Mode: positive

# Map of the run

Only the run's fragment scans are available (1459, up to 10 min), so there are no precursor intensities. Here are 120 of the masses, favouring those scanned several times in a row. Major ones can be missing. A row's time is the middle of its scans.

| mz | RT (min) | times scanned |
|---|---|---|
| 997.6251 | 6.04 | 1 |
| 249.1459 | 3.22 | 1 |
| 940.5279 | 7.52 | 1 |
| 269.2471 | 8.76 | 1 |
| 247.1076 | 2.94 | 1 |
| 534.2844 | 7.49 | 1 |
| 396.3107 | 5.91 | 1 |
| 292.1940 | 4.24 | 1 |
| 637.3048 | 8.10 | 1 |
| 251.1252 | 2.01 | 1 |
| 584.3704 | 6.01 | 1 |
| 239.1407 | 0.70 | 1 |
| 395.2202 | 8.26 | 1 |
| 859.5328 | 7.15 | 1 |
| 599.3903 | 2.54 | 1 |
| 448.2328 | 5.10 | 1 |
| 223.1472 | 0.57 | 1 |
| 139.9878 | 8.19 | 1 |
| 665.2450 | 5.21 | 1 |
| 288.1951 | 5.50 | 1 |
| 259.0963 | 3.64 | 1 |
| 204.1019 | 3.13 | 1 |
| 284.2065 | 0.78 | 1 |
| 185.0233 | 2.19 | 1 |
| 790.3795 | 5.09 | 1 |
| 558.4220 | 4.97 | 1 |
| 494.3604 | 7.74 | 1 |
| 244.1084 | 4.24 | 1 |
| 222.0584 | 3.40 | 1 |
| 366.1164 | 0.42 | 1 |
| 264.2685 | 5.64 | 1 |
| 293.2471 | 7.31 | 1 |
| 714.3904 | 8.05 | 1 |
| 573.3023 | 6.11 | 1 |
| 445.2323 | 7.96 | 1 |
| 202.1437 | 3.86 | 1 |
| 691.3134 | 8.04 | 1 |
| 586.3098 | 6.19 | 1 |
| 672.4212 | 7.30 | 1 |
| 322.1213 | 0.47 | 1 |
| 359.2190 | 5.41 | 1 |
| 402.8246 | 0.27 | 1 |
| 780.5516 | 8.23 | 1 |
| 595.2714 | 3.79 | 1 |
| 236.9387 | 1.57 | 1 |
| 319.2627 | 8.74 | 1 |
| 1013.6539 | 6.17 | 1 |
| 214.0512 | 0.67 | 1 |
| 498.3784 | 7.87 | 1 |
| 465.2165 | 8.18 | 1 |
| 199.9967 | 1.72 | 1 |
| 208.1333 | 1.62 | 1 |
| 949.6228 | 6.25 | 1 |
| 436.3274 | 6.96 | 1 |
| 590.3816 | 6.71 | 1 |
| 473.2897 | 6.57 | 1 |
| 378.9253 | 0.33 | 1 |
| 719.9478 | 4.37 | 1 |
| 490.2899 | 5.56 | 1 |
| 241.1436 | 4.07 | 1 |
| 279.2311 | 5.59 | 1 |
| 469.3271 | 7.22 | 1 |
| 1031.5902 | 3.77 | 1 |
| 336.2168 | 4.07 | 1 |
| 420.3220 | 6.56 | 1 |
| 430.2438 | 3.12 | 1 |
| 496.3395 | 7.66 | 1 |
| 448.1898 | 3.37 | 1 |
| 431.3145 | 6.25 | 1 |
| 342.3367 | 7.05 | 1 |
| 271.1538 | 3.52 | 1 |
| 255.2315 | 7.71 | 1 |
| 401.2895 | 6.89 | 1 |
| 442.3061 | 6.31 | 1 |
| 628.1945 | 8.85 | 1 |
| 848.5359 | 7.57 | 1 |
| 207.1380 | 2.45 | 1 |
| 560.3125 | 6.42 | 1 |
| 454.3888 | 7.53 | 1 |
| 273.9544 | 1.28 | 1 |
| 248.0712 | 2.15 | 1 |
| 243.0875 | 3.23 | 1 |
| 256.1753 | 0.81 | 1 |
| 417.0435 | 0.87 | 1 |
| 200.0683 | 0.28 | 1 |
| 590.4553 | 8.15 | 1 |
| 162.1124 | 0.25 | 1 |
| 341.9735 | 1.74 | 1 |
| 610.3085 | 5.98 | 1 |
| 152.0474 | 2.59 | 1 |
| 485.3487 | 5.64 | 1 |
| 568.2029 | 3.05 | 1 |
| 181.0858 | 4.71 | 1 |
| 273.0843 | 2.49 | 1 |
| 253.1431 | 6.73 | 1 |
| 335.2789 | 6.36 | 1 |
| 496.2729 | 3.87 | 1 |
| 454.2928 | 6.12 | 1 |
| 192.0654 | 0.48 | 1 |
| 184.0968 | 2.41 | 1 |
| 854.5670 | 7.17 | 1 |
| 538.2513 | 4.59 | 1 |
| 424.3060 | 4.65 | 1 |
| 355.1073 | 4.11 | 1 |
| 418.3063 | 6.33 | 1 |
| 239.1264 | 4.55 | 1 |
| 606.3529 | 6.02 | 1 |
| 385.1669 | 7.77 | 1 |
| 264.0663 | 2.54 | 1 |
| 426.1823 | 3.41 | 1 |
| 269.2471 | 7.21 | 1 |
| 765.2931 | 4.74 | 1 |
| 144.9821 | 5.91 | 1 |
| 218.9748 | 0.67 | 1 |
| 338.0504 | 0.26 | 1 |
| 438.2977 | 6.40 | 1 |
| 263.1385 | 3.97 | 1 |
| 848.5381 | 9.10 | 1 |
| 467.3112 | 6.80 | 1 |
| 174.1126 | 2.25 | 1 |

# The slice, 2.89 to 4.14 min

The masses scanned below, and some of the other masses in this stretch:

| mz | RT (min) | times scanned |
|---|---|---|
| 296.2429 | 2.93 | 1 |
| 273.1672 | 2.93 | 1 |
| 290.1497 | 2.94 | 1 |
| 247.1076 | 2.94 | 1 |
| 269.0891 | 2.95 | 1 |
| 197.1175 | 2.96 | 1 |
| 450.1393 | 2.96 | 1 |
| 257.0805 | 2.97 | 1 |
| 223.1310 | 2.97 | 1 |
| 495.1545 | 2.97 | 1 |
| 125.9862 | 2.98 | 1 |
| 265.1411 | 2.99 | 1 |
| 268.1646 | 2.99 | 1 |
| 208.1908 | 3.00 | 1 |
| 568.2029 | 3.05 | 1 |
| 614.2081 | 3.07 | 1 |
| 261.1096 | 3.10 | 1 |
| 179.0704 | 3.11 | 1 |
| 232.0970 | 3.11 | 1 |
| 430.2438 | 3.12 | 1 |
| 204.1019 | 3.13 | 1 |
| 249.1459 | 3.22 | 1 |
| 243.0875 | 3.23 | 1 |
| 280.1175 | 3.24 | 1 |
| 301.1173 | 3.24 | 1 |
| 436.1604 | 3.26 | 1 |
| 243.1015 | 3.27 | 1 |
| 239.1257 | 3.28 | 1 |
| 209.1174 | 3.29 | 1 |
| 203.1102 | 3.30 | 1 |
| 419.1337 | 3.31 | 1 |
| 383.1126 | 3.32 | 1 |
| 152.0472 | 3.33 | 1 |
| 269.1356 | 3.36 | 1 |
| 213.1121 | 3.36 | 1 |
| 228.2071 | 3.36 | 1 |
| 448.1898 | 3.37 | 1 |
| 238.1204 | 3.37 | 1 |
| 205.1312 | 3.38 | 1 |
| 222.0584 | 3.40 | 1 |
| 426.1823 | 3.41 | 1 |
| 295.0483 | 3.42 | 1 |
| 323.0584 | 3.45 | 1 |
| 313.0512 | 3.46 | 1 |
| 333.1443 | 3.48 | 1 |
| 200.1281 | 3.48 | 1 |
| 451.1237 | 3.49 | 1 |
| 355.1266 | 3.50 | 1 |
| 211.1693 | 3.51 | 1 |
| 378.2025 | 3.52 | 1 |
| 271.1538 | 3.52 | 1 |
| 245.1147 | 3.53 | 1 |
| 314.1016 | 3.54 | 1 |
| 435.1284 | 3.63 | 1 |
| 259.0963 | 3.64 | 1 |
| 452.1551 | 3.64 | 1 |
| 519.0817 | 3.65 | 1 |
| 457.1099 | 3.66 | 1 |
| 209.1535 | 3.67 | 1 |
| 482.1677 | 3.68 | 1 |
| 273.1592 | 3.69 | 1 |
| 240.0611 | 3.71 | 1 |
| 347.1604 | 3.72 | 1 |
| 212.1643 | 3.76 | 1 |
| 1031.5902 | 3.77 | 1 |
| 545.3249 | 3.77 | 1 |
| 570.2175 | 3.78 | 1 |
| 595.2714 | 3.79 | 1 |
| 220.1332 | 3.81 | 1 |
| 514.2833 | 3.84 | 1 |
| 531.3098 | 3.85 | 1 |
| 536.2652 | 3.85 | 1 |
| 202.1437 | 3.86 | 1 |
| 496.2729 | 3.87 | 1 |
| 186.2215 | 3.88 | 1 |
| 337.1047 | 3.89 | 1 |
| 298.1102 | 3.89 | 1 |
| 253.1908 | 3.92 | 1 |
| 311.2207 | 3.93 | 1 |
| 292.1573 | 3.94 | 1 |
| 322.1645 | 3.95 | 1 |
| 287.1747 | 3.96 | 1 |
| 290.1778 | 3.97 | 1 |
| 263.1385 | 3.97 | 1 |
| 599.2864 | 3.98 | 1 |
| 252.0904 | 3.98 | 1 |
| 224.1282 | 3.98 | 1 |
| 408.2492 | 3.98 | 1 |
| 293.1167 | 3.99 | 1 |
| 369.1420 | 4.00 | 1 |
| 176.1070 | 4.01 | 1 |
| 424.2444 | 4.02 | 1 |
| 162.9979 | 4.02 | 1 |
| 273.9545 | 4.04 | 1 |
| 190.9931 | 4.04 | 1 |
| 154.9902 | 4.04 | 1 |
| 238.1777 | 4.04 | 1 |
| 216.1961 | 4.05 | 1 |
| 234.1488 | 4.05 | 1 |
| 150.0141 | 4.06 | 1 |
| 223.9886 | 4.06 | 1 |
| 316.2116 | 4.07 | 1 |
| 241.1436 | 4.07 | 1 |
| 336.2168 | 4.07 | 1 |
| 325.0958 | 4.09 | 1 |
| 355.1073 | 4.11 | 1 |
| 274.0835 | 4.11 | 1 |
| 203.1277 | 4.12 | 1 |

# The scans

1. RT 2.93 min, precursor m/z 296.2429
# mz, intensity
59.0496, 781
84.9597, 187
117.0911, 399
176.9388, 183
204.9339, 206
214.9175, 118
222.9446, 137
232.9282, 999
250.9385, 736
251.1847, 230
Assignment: Neutral losses: C2H7N to 251.1847. Fragments: 251.1847 C12H27O5+, 117.0911 C6H13O2+, 59.0496 C3H7O+. Best ion formula, uncertain: C14H34NO5+. Some main peaks are unassigned, so the spectrum may be mixed.

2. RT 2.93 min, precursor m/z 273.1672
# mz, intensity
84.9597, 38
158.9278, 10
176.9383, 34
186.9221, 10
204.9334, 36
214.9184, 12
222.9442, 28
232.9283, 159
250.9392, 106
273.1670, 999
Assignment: Reads as inorganic or metal-containing ion. Estimated probability 0.80.

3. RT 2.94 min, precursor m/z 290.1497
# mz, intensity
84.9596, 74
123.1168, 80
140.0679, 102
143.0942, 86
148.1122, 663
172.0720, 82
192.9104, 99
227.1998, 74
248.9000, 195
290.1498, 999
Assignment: By mass alone: 172.0720 C6H10N3O3+, 148.1122 C10H14N+, 123.1168 C9H15+. Ranked ion formulas (unconfirmed): C15H20N3O3+ 0.15. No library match.

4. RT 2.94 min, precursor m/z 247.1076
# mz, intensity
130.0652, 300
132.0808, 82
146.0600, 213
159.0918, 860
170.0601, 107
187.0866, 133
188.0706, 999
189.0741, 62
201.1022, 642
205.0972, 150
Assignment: Neutral formula C13H14N2O3 ([M+H]+); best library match N-Acetyltryptophan, SMILES N(C(C)=O)C(Cc1c[nH]c2ccccc12)C(=O)O. No standard was run, so an isomer is possible.

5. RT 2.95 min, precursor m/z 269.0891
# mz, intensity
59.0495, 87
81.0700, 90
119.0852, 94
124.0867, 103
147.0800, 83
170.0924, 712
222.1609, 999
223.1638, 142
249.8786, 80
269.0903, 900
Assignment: Elutes with scan 4, and together they fit one molecule, C13H14N2O3, as [M+H]+ there and [M+Na]+ here. That would make the ion C13H14N2NaO3+.

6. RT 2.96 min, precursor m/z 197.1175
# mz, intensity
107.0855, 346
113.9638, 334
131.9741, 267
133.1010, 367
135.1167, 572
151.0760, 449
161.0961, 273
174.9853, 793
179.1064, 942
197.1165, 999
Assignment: Neutral losses: H2O to 179.1064, 2 H2O to 161.0961, C2H6O to 151.0760, CH2O2 + H2O to 133.1010. Fragments: 179.1064 C11H15O2+, 151.0760 C9H11O2+, 135.1167 C10H15+, 133.1010 C10H13+. [M+H]+ of C11H16O3; probably Loliolide, CC1(C)CC(O)CC2(C)OC(=O)C=C12 or a near isomer. Estimated probability 0.70.
Possible structures for C11H16O3 [M+H]+ (probability):
  Loliolide, CC1(C)CC(O)CC2(C)OC(=O)C=C12, p=0.48
  Cancrolide B, CC=CCC1=C(CC(C)O)C(=O)OC1, p=0.08
  Pestalafuranone G, CC=CC1=C(CCC(C)O)COC1=O, p=0.07
  something else, p=0.37

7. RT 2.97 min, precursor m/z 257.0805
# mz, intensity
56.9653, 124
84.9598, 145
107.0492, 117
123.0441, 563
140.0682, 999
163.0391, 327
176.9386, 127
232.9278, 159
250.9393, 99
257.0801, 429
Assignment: Best ion formula, uncertain: C15H13O4+. May be an in-source fragment. Some main peaks are unassigned, so the spectrum may be mixed.

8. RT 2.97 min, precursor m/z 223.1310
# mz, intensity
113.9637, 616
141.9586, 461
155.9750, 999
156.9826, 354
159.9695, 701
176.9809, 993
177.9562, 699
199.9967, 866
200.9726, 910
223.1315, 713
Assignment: Reads as inorganic or metal-containing ion. Estimated probability 0.80.

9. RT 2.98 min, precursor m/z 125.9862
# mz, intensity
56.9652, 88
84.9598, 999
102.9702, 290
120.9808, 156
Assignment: Likely calcium adduct ion: CaC3H4NO2+. Estimated probability 0.65.

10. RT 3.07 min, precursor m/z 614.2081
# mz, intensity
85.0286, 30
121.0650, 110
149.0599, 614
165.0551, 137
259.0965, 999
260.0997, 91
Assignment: Ion C27H36NO15+, likely [M+NH4]+ of C27H32O15; structure open. Estimated probability 0.99. Likely class: Stilbenes.

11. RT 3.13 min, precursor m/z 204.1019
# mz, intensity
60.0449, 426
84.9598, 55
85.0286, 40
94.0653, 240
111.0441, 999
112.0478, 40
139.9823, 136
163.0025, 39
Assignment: Ion formula C12H14NO2+; adduct and structure open. Estimated probability 1.00.

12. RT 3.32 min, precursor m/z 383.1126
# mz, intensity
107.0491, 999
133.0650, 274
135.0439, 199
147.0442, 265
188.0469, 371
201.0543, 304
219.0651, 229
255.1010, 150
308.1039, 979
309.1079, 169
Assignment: Best ion formula, uncertain: C21H19O7+. Estimated probability 0.69.

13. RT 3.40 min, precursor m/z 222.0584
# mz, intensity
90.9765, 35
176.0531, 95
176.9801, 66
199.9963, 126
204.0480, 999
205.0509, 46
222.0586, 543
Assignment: Fragments: 204.0480 C11H10NOS+, 176.0531 C10H10NS+. Ion formula C11H12NO2S+; adduct and structure open. Estimated probability 0.97.
Possible structures for C11H11NO2S [M+H]+ (probability):
  4-(1,3-benzothiazol-2-yl)butanoic acid, O=C(O)CCCc1nc2ccccc2s1, p=0.25
  something else, p=0.75

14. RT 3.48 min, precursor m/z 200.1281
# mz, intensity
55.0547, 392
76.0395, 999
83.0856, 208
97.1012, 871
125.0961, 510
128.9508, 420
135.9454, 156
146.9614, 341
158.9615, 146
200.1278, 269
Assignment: Ion formula C10H18NO3+; adduct and structure open. Estimated probability 1.00. Likely class: Carboxylic acids and derivatives.

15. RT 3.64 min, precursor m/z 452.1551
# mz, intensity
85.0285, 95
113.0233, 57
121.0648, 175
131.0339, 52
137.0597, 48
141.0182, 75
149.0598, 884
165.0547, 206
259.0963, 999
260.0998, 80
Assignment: Assigned ions: 259.0963 C15H15O4+, 149.0598 C9H9O2+. Ion C21H26NO10+, likely [M+NH4]+ of C21H22O10; structure open. Estimated probability 0.97.
Possible structures for C21H22O10 [M+NH4]+ (probability):
  CC(C(=O)c1ccc(OC2OC(C(=O)O)C(O)C(O)C2O)cc1O)c1ccc(O)cc1, p=0.16
  O=C(CCc1ccccc1O)c1cc(O)ccc1OC1OC(C(=O)O)C(O)C(O)C1O, p=0.05
  O=C(CCc1ccccc1O)c1cc(OC2OC(C(=O)O)C(O)C(O)C2O)ccc1O, p=0.04
  something else, p=0.75

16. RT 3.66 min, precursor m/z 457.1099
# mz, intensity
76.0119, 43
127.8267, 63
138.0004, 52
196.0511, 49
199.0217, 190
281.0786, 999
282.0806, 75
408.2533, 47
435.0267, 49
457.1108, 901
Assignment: Elutes with scan 15, and the two masses fit one molecule, C21H22O10, as [M+NH4]+ there and [M+Na]+ here. That would make the ion C21H22NaO10+.
Possible structures for C21H22O10 [M+Na]+ (probability):
  Genoketide A2, CC(=O)Cc1cc2cccc(OC3OC(C(=O)O)C(O)C(O)C3O)c2c(O)c1C(C)=O, p=0.14
  something else, p=0.86

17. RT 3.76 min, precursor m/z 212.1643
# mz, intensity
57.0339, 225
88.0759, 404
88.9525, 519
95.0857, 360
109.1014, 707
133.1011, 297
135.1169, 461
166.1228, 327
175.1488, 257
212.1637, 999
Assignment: Ion formula C12H22NO2+; adduct and structure open. Estimated probability 1.00.

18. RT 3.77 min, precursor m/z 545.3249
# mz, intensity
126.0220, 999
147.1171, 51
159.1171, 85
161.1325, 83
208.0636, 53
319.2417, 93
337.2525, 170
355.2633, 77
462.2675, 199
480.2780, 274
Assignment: Peaks explained: 355.2633 C24H35O2+, 208.0636 C7H14NO4S+, 161.1325 C12H17+, 159.1171 C12H15+, 147.1171 C11H15+, 126.0220 C2H8NO3S+. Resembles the [M+NH4]+ spectrum of taurohyocholic acid (CC(CCC(=O)NCCS(=O)(=O)O)C1CCC2C3C(O)C(O)C4CC(O)CCC4(C)C3CCC12C, m/z 533.3255); the precursor differs by +C. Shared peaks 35, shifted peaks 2. So [M+NH4]+ of C27H45NO7S. The formula is firmer than the structure.

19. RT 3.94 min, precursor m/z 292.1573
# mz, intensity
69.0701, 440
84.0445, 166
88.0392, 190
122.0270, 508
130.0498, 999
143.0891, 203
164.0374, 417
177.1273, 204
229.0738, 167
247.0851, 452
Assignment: Best ion formula, uncertain: C13H26NO4S+. Estimated probability 0.62. Likely class: Carboxylic acids and derivatives.
Possible structures for C13H25NO4S [M+H]+ (probability):
  CCCCCCC(O)CSCC(NC(C)=O)C(=O)O (in silico), p=0.13
  something else, p=0.87

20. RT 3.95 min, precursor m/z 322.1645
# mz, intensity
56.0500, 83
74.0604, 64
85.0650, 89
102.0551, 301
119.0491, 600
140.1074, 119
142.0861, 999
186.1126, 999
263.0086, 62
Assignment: Ion formula C17H24NO5+; adduct and structure open. Estimated probability 0.98.

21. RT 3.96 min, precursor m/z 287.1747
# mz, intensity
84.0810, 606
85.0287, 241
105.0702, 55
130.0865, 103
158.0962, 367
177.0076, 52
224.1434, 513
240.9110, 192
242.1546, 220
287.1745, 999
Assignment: Neutral losses: CH3NO to 242.1546. Assigned ions: 224.1434 C16H18N+, 84.0810 C5H10N+. Best ion formula, uncertain: C17H23N2O2+. Estimated probability 0.53.

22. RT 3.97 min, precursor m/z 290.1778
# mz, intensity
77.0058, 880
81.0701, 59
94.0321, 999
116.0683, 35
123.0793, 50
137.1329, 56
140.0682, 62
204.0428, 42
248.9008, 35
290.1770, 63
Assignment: By mass alone: 137.1329 C10H17+, 81.0701 C6H9+. Ranked ion formulas (unconfirmed): C14H28NO3S+ 0.63. If right, neutral C14H27NO3S, [M+H]+. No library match.

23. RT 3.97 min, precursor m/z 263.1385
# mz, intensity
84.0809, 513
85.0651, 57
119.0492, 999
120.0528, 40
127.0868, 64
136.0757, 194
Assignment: By mass alone: 136.0757 C8H10NO+, 127.0868 C6H11N2O+, 85.0651 C5H9O+, 84.0809 C5H10N+. Ranked ion formulas (unconfirmed): C14H19N2O3+ 0.87. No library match.

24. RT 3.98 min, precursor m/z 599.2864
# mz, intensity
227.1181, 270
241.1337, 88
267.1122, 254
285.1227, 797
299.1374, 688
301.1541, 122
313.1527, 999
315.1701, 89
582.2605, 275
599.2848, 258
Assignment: Neutral losses: NH3 to 582.2605. Peaks explained: 582.2605 C34H36N3O6+, 315.1701 C18H23N2O3+, 301.1541 C17H21N2O3+, 285.1227 C16H17N2O3+, 267.1122 C16H15N2O2+, 227.1181 C14H15N2O+. [M+H]+ of C34H38N4O6; a weak lead is C=CC1=C(C)C(=Cc2[nH]c(Cc3[nH]c(C=C4NC(=O)C(C)=C4C=C)c(C)c3CCC(=O)O)c(CCC(=O)OC)c2C)NC1=O or something close to it. Estimated probability 0.51. Likely class: Tetrapyrroles and derivatives.
Possible structures for C34H38N4O6 [M+H]+ (probability):
  C=CC1=C(C)C(=Cc2[nH]c(Cc3[nH]c(C=C4NC(=O)C(C)=C4C=C)c(C)c3CCC(=O)O)c(CCC(=O)OC)c2C)NC1=O, p=0.06
  C=CC1=C(C)C(=O)NC1=Cc1[nH]c(Cc2[nH]c(C=C3NC(=O)C(C)=C3C=C)c(C)c2CCC(=O)OC)c(CCC(=O)O)c1C, p=0.04
  something else, p=0.90

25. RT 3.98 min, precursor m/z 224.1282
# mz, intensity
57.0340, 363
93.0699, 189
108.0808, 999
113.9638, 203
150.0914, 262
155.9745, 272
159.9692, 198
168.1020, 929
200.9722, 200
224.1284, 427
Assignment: Assigned ions: 168.1020 C9H14NO2+, 150.0914 C9H12NO+, 108.0808 C7H10N+, 93.0699 C7H9+, 57.0340 C3H5O+. Best ion formula, uncertain: C12H18NO3+. Estimated probability 0.89.

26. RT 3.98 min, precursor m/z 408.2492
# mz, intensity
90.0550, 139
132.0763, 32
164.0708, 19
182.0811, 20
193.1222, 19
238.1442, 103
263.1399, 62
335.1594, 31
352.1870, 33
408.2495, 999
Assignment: Neutral losses: C4H8 to 352.1870. By mass alone: 90.0550 C3H8NO2+. Ranked ion formulas (unconfirmed): C21H34N3O5+ 0.44. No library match.

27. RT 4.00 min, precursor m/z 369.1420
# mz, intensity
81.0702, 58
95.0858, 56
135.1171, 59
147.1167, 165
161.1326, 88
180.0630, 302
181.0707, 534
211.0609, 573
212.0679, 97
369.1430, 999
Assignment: Best ion formula, uncertain: C18H22N2NaO5+. Another ion of the same compound would help confirm this. Estimated probability 0.73.

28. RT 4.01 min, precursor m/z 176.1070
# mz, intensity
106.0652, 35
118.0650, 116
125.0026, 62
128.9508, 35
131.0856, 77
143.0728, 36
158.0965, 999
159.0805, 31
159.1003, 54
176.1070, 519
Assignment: Fragments: 158.0965 C11H12N+, 131.0856 C10H11+, 118.0650 C8H8N+. Ion formula C11H14NO+; adduct and structure open. Estimated probability 0.98.

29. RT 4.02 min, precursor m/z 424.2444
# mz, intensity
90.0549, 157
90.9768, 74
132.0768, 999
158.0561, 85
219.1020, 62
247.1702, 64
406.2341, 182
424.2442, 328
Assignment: Best ion formula, uncertain: C21H34N3O6+. Estimated probability 0.74. Likely class: Carboxylic acids and derivatives.

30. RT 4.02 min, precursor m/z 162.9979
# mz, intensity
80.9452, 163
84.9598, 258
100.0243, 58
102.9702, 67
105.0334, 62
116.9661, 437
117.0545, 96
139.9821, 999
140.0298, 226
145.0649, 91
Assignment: Reads as inorganic or metal-containing ion. This scan alone may not settle the call. Estimated probability 0.78.

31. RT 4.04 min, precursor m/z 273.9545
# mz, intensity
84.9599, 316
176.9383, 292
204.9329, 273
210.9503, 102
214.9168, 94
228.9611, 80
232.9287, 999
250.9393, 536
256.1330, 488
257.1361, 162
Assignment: Reads as inorganic or metal-containing ion. Estimated probability 0.80.

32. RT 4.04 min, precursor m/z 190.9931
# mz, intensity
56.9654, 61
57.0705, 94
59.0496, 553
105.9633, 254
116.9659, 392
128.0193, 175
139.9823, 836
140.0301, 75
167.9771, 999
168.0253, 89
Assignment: Reads as inorganic or metal-containing ion. Estimated probability 0.80.

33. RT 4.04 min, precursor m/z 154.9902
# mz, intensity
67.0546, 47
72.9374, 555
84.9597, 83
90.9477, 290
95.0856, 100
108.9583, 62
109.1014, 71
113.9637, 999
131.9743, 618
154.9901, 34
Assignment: Reads as inorganic or metal-containing ion. Estimated probability 0.80.

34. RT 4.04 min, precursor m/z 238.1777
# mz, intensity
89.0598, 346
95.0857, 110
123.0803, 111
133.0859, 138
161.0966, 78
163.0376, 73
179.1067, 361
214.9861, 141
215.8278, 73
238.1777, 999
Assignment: Ion formula C12H25NNaO2+; adduct and structure open. Another ion of the same compound would help confirm this.

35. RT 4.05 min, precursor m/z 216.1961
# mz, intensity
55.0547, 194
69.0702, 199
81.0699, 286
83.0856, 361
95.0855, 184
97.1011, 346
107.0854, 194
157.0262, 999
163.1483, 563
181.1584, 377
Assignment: Neutral losses: H2O + NH3 to 181.1584. Ion formula C12H26NO2+; adduct and structure open. This scan alone may not settle the call. Estimated probability 0.91.

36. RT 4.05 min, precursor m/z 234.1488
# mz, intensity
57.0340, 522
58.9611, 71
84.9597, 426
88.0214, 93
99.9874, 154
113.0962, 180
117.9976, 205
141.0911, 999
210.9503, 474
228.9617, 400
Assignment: Fragments: 141.0911 C8H13O2+, 113.0962 C7H13O+, 57.0340 C3H5O+. Best ion formula, uncertain: C14H20NO2+. Estimated probability 0.70.

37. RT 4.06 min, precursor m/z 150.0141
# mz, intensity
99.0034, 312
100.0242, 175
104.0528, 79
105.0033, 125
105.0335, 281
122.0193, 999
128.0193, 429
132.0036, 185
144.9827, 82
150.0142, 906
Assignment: Neutral losses: H2O to 132.0036, CO to 122.0193. Formula: undetermined. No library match.

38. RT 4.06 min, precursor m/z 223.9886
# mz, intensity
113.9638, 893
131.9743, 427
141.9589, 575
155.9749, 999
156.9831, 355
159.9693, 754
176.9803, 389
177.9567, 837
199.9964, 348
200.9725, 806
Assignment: Reads as inorganic or metal-containing ion. Estimated probability 0.80.

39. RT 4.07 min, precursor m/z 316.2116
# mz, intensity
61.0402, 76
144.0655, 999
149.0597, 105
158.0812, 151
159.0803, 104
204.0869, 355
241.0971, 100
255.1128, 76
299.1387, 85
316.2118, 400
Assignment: Ion C16H30NO5+, likely [M+H]+ of C16H29NO5; structure open. Estimated probability 0.94.

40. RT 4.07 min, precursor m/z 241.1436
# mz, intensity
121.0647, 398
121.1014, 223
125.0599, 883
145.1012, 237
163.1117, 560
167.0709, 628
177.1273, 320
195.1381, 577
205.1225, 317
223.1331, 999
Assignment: Fragments: 223.1331 C13H19O3+, 125.0599 C7H9O2+. Ion C13H21O4+, likely [M+H]+ of C13H20O4; structure open. Estimated probability 0.93.

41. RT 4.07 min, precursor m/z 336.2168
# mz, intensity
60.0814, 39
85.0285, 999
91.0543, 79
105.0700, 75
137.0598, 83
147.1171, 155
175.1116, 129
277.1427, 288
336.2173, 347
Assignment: Assigned product ions: 277.1427 C16H21O4+, 175.1116 C12H15O+, 147.1171 C11H15+, 137.0598 C8H9O2+, 91.0543 C7H7+, 85.0285 C4H5O2+. Best ion formula, uncertain: C19H30NO4+. Estimated probability 0.83.

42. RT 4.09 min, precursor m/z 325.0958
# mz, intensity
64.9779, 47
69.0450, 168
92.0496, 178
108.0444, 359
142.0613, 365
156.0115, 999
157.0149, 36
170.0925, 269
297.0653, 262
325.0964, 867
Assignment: Ion C13H17N4O4S+, likely [M+H]+ of C13H16N4O4S; structure open. Estimated probability 0.98. Likely class: Benzene and substituted derivatives.
Possible structures for C13H16N4O4S [M+H]+ (probability):
  CCOc1nc(NS(=O)(=O)c2ccc(N)cc2)cc(OC)n1 (in silico), p=0.09
  CCOc1cc(NS(=O)(=O)c2ccc(N)cc2)nc(OC)n1 (in silico), p=0.05
  CCOc1cc(OC)nc(NS(=O)(=O)c2ccc(N)cc2)n1 (in silico), p=0.03
  something else, p=0.83

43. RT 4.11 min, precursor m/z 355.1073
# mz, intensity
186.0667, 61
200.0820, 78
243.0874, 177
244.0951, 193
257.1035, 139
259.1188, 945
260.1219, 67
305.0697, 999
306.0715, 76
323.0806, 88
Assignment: Assigned product ions: 305.0697 C13H13N4O3S+, 259.1188 C13H15N4O2+. Ion C14H19N4O5S+, likely [M+H]+ of C14H18N4O5S; structure open. Estimated probability 0.97.

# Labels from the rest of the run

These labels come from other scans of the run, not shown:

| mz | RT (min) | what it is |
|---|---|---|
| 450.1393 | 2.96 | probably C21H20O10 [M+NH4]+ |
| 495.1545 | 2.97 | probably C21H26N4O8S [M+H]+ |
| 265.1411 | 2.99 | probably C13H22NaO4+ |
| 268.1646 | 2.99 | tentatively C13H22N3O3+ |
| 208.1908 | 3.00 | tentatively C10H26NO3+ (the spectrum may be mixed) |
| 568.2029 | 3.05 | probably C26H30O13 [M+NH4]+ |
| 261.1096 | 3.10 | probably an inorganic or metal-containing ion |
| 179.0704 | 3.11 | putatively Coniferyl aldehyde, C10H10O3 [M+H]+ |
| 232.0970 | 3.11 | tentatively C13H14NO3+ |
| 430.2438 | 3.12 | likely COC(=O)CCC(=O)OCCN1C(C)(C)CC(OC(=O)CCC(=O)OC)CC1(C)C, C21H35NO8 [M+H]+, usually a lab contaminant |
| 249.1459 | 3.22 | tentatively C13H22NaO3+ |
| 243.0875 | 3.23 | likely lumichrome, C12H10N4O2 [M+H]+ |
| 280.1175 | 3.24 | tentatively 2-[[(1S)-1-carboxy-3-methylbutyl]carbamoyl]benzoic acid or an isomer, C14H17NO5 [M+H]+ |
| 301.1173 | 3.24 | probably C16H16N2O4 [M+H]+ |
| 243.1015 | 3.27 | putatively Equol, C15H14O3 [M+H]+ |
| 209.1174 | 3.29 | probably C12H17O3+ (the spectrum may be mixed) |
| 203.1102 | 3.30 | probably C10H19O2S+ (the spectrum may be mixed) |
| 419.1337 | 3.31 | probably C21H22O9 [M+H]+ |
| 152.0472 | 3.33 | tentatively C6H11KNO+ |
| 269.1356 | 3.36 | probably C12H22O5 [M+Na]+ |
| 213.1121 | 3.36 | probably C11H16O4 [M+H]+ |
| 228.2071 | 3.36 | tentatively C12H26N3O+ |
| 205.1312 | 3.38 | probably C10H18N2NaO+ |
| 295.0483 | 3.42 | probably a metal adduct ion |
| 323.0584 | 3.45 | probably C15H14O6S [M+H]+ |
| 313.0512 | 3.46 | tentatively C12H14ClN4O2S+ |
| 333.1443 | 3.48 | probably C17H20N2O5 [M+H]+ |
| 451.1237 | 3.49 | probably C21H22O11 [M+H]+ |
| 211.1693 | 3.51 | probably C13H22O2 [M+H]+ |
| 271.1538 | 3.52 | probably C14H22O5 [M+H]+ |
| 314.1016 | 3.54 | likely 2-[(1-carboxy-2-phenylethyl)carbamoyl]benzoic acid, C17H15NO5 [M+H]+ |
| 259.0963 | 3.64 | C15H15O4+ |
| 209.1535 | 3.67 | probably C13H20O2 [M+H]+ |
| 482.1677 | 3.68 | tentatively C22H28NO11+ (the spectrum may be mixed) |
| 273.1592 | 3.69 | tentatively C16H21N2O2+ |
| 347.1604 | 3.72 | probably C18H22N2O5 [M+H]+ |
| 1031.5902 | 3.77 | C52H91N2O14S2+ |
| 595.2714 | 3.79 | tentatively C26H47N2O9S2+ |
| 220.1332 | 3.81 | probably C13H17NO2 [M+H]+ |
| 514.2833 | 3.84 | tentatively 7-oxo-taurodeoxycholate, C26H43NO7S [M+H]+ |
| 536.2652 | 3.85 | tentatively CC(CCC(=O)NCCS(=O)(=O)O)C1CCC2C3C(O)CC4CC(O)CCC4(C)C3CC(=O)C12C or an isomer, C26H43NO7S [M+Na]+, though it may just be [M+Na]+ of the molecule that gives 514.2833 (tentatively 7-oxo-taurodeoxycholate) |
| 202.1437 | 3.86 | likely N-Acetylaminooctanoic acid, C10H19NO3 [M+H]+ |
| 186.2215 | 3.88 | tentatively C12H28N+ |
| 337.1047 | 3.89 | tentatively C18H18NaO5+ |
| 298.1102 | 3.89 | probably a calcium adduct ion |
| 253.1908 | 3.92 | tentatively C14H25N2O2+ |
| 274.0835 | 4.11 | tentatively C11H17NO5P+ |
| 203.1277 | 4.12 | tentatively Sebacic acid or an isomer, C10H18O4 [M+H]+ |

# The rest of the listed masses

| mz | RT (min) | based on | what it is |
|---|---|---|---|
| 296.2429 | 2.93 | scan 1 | tentatively C14H34NO5+ (the spectrum may be mixed) |
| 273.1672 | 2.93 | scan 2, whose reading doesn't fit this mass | unknown |
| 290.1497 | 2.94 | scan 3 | unknown |
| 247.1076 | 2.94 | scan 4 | putatively N-Acetyltryptophan, C13H14N2O3 [M+H]+ |
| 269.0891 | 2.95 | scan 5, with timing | probably [M+Na]+ of the molecule that gives 247.1076 (putatively N-Acetyltryptophan) |
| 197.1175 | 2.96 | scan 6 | likely Loliolide or an isomer, C11H16O3 [M+H]+ |
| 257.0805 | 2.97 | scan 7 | tentatively C15H13O4+ (the spectrum may be mixed) |
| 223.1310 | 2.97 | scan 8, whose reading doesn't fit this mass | unknown |
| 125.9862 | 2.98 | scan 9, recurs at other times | probably a calcium adduct ion (perhaps background, or a peak's tail) |
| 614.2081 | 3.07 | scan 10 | probably C27H32O15 [M+NH4]+ |
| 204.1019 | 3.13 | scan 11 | C12H14NO2+ |
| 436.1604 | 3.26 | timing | probably [M+NH4]+ of the molecule that gives 419.1337 (C21H22O9) |
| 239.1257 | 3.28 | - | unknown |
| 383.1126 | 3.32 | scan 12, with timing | probably [M+H-2H2O]+ of the molecule that gives 419.1337 (C21H22O9) |
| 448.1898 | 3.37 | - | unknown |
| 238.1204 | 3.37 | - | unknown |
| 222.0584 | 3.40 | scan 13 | C11H12NO2S+ |
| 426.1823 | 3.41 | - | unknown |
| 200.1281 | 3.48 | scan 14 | C10H18NO3+ |
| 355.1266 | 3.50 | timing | probably [M+Na]+ of the molecule that gives 333.1443 (C17H20N2O5) |
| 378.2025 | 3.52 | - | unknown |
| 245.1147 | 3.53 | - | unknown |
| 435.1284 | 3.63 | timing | probably [M+H]+ of the molecule that gives 452.1551 (C21H22O10) |
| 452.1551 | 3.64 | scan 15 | probably C21H22O10 [M+NH4]+ |
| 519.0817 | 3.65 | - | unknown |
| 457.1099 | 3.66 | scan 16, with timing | probably [M+Na]+ of the molecule that gives 452.1551 (C21H22O10) |
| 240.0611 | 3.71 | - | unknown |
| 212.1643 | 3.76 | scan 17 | C12H22NO2+ |
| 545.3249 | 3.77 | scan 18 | probably C27H45NO7S [M+NH4]+ |
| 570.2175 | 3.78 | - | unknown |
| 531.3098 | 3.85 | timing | probably [M+NH4]+ of the molecule that gives 514.2833 (tentatively 7-oxo-taurodeoxycholate) |
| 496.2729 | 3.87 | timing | probably [M+H-H2O]+ of the molecule that gives 514.2833 (tentatively 7-oxo-taurodeoxycholate) |
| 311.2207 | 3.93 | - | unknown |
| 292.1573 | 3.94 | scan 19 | tentatively C13H26NO4S+ |
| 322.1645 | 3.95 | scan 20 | C17H24NO5+ |
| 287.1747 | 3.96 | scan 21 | tentatively C17H23N2O2+ |
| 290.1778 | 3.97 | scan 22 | unknown |
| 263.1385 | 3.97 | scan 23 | unknown |
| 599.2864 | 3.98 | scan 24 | tentatively C=CC1=C(C)C(=Cc2[nH]c(Cc3[nH]c(C=C4NC(=O)C(C)=C4C=C)c(C)c3CCC(=O)O)c(CCC(=O)OC)c2C)NC1=O or an isomer, C34H38N4O6 [M+H]+ |
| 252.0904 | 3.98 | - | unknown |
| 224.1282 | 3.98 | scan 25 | tentatively C12H18NO3+ |
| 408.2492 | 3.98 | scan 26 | unknown |
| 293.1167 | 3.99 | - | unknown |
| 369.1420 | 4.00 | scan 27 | tentatively C18H22N2NaO5+ |
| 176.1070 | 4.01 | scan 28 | C11H14NO+ |
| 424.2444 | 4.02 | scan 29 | tentatively C21H34N3O6+ |
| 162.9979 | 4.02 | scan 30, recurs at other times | probably an inorganic or metal-containing ion (perhaps background, or a peak's tail) |
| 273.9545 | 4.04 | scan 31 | probably an inorganic or metal-containing ion |
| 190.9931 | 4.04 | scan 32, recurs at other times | probably an inorganic or metal-containing ion (perhaps background, or a peak's tail) |
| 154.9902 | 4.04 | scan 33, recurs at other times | probably an inorganic or metal-containing ion (perhaps background, or a peak's tail) |
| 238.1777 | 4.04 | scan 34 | probably C12H25NNaO2+ |
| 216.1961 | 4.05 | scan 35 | probably C12H26NO2+ |
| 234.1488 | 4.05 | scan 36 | tentatively C14H20NO2+ |
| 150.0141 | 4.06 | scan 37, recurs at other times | unknown (perhaps background, or a peak's tail) |
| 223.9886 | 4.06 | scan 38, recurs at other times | probably an inorganic or metal-containing ion (perhaps background, or a peak's tail) |
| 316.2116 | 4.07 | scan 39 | probably C16H29NO5 [M+H]+ |
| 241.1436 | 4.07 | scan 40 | probably C13H20O4 [M+H]+ |
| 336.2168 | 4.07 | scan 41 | tentatively C19H30NO4+ |
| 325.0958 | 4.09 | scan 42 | probably C13H16N4O4S [M+H]+ |
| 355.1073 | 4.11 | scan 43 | probably C14H18N4O5S [M+H]+ |

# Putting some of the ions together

- At 2.94 min, 2 masses probably come from one molecule, putatively N-Acetyltryptophan (C13H14N2O3): 247.1076 [M+H]+ and 269.0891 [M+Na]+.
- At 3.31 min, 3 masses probably come from one molecule, C21H22O9: 419.1337 [M+H]+, 436.1604 [M+NH4]+ and 383.1126 [M+H-2H2O]+.
- At 3.48 min, 2 masses probably come from one molecule, C17H20N2O5: 333.1443 [M+H]+ and 355.1266 [M+Na]+.
- At 3.64 min, 3 masses probably come from one molecule, C21H22O10: 452.1551 [M+NH4]+, 435.1284 [M+H]+ and 457.1099 [M+Na]+.
- At 3.84 min, 3 masses probably come from one molecule, tentatively 7-oxo-taurodeoxycholate (C26H43NO7S): 514.2833 [M+H]+, 531.3098 [M+NH4]+ and 496.2729 [M+H-H2O]+.